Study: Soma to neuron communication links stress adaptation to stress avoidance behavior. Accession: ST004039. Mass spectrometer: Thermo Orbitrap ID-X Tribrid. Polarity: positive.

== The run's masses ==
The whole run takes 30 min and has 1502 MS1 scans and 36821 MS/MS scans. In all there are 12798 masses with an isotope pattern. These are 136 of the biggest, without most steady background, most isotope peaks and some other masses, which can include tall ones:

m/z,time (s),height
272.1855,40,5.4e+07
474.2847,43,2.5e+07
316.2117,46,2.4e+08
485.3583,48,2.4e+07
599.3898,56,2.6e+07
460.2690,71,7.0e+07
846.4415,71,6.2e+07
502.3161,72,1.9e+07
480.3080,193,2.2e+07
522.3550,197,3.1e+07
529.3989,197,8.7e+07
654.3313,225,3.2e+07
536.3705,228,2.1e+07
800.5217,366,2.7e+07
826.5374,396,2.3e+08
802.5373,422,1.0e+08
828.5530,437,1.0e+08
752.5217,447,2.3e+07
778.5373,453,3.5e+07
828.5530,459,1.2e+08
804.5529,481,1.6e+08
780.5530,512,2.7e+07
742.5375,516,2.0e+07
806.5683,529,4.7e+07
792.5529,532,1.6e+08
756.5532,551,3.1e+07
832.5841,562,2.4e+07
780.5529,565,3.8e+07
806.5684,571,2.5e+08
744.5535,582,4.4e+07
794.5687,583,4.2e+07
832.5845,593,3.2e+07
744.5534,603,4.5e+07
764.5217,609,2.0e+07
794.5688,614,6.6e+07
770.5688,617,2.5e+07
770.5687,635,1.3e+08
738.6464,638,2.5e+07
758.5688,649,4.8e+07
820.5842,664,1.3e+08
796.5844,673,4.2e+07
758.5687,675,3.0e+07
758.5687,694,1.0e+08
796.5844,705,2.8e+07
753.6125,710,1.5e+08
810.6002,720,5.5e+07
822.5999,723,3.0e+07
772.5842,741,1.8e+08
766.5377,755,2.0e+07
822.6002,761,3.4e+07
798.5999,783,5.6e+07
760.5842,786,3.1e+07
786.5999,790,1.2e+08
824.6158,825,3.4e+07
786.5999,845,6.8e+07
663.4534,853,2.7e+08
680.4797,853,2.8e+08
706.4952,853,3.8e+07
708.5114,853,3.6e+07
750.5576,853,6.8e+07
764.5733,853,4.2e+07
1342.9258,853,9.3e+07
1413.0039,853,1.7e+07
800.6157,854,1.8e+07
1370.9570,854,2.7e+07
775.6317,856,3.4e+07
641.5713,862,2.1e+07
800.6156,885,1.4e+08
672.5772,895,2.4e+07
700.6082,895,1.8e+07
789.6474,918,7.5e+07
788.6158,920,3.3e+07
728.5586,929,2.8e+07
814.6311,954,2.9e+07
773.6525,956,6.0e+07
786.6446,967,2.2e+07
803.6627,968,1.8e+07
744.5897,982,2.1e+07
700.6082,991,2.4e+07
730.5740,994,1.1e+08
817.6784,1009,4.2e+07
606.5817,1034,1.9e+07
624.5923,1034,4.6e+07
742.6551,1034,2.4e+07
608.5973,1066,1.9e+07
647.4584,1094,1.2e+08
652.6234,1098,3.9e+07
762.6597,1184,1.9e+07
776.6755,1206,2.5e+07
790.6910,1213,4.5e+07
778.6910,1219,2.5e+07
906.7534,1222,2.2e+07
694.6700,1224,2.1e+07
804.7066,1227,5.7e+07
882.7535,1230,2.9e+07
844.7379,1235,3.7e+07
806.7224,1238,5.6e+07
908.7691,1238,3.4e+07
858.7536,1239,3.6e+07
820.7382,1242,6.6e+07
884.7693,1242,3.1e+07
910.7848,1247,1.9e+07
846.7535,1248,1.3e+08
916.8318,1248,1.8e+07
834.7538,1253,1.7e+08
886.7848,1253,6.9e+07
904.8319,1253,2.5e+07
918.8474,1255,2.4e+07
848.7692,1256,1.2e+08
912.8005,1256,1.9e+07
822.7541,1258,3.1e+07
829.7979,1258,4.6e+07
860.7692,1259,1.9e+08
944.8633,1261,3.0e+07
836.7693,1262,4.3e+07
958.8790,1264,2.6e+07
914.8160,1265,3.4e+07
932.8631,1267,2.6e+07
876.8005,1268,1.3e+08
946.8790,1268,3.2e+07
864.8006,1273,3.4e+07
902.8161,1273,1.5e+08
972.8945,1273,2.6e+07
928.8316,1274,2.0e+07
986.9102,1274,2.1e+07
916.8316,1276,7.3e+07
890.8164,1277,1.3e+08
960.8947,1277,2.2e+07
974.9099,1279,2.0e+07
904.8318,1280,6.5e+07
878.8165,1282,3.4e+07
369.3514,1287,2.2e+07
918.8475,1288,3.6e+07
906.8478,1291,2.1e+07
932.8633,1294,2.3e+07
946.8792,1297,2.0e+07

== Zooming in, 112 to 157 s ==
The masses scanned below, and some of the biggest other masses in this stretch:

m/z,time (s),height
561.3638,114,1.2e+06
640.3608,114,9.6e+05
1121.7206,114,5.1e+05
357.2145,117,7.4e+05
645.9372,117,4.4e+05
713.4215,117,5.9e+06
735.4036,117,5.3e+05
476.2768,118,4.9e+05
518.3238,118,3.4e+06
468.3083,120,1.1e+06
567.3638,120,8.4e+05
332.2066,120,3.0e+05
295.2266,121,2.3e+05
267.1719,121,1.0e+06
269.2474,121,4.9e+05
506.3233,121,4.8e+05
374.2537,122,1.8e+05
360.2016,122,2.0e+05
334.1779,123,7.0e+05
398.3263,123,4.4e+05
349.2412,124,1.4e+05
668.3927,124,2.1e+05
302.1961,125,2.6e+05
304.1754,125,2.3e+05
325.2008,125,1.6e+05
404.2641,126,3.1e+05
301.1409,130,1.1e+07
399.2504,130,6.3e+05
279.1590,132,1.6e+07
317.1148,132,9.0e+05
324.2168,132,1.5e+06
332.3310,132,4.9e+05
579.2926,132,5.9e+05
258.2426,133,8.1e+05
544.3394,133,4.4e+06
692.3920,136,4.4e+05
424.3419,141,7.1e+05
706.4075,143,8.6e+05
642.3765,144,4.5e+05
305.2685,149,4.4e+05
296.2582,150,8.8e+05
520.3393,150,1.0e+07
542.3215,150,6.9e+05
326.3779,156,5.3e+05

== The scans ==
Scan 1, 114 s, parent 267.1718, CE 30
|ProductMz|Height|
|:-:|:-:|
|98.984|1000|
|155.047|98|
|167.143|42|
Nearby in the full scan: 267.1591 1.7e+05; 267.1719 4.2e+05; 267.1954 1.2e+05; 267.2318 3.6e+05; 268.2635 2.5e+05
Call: [M+H]+ of C12H27O4P, probably Tributyl phosphate, CCCCOP(=O)(OCCCC)OCCCC. Confidence 0.90. Class: Organic phosphoric acids and derivatives. The spectrum may be mixed.
Peak assignments: 167.143 = C11H19O+; 155.047 = C4H12O4P+; 98.984 = H4O4P+
Chance of each structure for C12H27O4P [M+H]+: 0.90 Tributyl phosphate, CCCCOP(=O)(OCCCC)OCCCC; 0.10 something else

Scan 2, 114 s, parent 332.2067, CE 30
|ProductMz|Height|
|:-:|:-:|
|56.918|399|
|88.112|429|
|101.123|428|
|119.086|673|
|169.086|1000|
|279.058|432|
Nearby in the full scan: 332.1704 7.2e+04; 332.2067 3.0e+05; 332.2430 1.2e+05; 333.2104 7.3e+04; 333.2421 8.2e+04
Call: Ion formula probably C16H30NO6+. This scan alone may not settle the call. Confidence 0.90.
Peak assignments: 169.086 = C9H13O3+; 119.086 = C9H11+; 88.112 = C5H14N+

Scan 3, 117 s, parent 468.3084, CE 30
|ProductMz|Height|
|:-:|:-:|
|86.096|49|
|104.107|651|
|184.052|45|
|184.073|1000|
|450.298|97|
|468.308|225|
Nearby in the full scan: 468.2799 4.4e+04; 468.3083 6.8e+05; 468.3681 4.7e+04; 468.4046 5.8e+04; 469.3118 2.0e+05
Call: Lipid: LPC 14:0 (C22H46NO7P, [M+H]+). Branching and the place of the chain on the backbone are not determined.
Peak assignments: 468.308 = C22H47NO7P+ (precursor); 450.298 = C22H45NO6P+; 184.073 = C5H15NO4P+; 104.107 = C5H14NO+; 86.096 = C5H12N+

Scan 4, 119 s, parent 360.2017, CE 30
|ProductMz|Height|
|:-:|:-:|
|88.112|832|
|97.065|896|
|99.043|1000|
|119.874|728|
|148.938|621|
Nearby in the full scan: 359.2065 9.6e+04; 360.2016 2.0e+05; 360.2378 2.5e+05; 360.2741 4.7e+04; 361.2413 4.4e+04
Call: Composition C17H30NO7+; not identified further. Another ion of the same compound would help confirm this. Confidence 0.93.
Peak assignments: 99.043 = C5H7O2+; 97.065 = C6H9O+; 88.112 = C5H14N+

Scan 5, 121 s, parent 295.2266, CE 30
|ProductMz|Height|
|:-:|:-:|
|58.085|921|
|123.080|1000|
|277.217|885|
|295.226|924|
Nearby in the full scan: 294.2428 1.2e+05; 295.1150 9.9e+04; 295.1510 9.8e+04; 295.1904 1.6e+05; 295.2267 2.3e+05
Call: Composition C18H31O3+; not identified further. Confidence 0.91.
Peak assignments: 295.226 = C18H31O3+ (precursor); 277.217 = C18H29O2+; 123.080 = C8H11O+
Chance of each structure for C18H30O3 [M+H]+: 0.09 OPC-8, CCC=CCC1C(=O)CCC1CCCCCCCC(=O)O; 0.06 11-(5-propylfuran-2-yl)undecanoic acid, CCCc1ccc(CCCCCCCCCCC(=O)O)o1; 0.85 something else

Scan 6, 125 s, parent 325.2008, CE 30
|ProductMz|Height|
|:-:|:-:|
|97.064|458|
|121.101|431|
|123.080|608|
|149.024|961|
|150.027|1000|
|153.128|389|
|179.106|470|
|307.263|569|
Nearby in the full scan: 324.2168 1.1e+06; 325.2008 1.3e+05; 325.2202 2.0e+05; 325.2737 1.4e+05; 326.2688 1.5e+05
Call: Composition C18H29O5+; not identified further. This scan alone may not settle the call. Confidence 0.95. The spectrum may be mixed.
Peak assignments: 179.106 = C11H15O2+; 149.024 = C8H5O3+; 123.080 = C8H11O+; 121.101 = C9H13+; 97.064 = C6H9O+

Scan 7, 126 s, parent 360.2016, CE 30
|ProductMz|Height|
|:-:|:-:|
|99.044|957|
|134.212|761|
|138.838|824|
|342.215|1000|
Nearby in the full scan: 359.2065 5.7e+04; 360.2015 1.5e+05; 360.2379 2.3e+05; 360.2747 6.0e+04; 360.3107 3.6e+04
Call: Composition C17H30NO7+; not identified further. Another ion of the same compound would help confirm this. Some main peaks are unassigned, so the spectrum may be mixed. The spectrum may be mixed.

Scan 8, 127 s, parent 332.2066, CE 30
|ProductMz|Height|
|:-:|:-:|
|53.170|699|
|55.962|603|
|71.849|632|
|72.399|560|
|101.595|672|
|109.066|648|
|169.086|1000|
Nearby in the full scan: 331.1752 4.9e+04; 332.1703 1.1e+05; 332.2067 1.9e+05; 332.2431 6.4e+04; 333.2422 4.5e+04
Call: Ion formula probably C16H30NO6+. This scan alone may not settle the call. Some main peaks are unassigned, so the spectrum may be mixed. The spectrum may be mixed.

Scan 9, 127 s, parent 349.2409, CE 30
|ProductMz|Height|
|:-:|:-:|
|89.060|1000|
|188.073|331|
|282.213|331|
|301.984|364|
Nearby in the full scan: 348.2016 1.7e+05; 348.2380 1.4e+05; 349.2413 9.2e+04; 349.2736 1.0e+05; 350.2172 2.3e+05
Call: Ion formula probably C17H34NO6+. What was isolated is the M+1 isotope of that ion. The spectrum may be mixed.

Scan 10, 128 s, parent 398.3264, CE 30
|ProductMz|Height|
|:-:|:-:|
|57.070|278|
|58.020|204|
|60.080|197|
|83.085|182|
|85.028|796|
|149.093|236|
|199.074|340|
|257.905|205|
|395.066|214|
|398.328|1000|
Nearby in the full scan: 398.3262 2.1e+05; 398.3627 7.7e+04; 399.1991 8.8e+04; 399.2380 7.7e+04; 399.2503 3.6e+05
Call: Ion formula probably C23H44NO4+. Confidence 0.75. The spectrum may be mixed.
Peak assignments: 398.328 = C23H44NO4+ (precursor); 85.028 = C4H5O2+; 83.085 = C6H11+; 60.080 = C3H10N+; 57.070 = C4H9+

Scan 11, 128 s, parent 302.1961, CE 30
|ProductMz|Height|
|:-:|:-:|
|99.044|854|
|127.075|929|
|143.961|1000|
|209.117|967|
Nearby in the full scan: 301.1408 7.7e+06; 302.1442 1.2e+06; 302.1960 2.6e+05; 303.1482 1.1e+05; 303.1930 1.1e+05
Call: Ion formula probably C15H28NO5+. This scan alone may not settle the call. Confidence 0.88. The spectrum may be mixed.
Peak assignments: 209.117 = C12H17O3+; 127.075 = C7H11O2+; 99.044 = C5H7O2+

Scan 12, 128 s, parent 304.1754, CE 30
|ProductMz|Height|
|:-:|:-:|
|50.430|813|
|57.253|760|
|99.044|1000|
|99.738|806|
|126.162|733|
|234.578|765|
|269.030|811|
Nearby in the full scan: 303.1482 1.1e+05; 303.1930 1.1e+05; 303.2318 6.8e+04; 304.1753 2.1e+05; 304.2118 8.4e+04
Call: Ion formula probably C14H26NO6+. This scan alone may not settle the call. Some main peaks are unassigned, so the spectrum may be mixed.

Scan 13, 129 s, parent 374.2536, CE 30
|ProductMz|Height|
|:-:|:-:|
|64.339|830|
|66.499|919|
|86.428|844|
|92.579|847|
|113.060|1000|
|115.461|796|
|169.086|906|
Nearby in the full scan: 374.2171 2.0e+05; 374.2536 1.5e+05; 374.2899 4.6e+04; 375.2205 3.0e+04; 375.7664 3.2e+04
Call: Ion formula probably C19H36NO6+. This scan alone may not settle the call. Some main peaks are unassigned, so the spectrum may be mixed. The spectrum may be mixed.

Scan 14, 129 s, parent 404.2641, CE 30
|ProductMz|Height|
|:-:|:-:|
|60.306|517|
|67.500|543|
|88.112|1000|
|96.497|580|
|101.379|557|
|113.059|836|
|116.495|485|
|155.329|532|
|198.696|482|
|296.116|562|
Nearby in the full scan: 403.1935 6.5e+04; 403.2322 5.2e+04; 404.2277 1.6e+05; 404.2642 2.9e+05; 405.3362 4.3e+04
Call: Ion formula probably C20H38NO7+. This scan alone may not settle the call. Some main peaks are unassigned, so the spectrum may be mixed.

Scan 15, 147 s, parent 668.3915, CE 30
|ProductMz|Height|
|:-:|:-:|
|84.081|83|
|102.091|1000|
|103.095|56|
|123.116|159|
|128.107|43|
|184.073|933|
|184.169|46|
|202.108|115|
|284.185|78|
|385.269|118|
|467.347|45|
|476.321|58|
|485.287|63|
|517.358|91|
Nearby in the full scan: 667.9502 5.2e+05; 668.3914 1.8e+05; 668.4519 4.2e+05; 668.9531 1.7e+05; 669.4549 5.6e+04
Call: Small ions: 123.116 C9H15+, 102.091 C5H12NO+, 84.081 C5H10N+. No formula scored well. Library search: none. The spectrum may be mixed.

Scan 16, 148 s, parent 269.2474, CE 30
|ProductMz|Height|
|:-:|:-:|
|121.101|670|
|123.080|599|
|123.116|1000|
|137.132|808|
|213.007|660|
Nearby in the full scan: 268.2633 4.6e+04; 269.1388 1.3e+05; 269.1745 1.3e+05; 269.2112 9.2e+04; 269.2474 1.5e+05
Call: Composition C17H33O2+; not identified further. Confidence 0.97.
Peak assignments: 137.132 = C10H17+; 123.116 = C9H15+; 123.080 = C8H11O+; 121.101 = C9H13+

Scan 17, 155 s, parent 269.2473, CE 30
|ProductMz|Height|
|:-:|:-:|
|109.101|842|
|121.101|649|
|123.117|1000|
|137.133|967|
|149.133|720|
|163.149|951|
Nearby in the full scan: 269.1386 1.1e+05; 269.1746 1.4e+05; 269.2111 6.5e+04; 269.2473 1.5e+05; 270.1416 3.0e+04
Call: Composition C17H33O2+; not identified further. Confidence 0.98.
Peak assignments: 137.133 = C10H17+; 123.117 = C9H15+; 121.101 = C9H13+; 109.101 = C8H13+
Chance of each structure for C17H32O2 [M+H]+: 0.16 CCC1(O)CCC2C(C)(C)CCCC2(C)C1CCO; 0.04 CC1(C)CCCC2(C)C1CCC(C)(O)C2CCCO (in silico); 0.03 CC1(C)CCCC2(C)C1CCCC(C)(O)C2CCO; 0.77 something else

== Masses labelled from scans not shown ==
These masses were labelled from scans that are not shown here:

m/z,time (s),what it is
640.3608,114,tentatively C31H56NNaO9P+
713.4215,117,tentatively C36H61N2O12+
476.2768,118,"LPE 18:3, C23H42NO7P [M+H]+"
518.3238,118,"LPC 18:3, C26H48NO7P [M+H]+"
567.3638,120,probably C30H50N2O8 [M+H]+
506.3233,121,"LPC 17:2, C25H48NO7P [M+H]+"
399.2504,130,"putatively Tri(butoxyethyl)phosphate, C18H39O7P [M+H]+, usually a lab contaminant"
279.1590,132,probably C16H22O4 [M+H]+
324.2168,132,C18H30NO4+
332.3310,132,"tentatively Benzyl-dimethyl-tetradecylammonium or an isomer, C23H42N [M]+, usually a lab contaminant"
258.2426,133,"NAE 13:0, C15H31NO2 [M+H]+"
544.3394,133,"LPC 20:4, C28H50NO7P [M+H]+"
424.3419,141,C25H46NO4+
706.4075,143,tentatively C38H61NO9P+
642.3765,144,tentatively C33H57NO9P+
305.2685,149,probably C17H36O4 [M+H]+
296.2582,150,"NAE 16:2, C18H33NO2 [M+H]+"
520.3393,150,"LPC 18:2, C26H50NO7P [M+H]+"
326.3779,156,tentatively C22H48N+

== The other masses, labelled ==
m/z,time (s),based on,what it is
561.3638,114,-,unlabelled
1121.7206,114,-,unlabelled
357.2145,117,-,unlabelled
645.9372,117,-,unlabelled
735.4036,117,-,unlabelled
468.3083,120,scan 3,"LPC 14:0, C22H46NO7P [M+H]+"
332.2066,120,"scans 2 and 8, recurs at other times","tentatively C16H30NO6+ (perhaps background, or a peak's tail)"
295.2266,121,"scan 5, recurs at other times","C18H31O3+ (perhaps background, or a peak's tail)"
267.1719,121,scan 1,"likely Tributyl phosphate, C12H27O4P [M+H]+ (the spectrum may be mixed), usually a lab contaminant"
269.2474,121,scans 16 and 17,C17H33O2+
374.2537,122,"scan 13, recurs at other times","tentatively C19H36NO6+ (the spectrum may be mixed) (perhaps background, or a peak's tail)"
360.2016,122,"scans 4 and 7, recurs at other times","probably C17H30NO7+ (perhaps background, or a peak's tail)"
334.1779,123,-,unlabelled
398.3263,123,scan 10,tentatively C23H44NO4+ (the spectrum may be mixed)
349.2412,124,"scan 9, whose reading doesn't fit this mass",unlabelled
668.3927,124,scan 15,unlabelled
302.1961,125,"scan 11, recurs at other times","tentatively C15H28NO5+ (the spectrum may be mixed) (perhaps background, or a peak's tail)"
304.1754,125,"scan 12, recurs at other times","tentatively C14H26NO6+ (the spectrum may be mixed) (perhaps background, or a peak's tail)"
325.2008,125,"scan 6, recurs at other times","probably C18H29O5+ (the spectrum may be mixed) (perhaps background, or a peak's tail)"
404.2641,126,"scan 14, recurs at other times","tentatively C20H38NO7+ (the spectrum may be mixed) (perhaps background, or a peak's tail)"
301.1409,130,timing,probably [M+Na]+ of the molecule that gives 279.1590 (C16H22O4)
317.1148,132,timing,probably [M+K]+ of the molecule that gives 279.1590 (C16H22O4)
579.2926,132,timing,probably [2M+Na]+ of the molecule that gives 279.1590 (C16H22O4)
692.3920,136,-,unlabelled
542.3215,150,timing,probably [M+Na]+ of the molecule that gives 520.3393 (LPC 18:2)

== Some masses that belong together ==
- At 132 s, 4 masses probably come from one molecule, C16H22O4: 279.1590 [M+H]+, 301.1409 [M+Na]+, 317.1148 [M+K]+ and 579.2926 [2M+Na]+.
- At 150 s, 2 masses probably come from one molecule, LPC 18:2 (C26H50NO7P): 520.3393 [M+H]+ and 542.3215 [M+Na]+.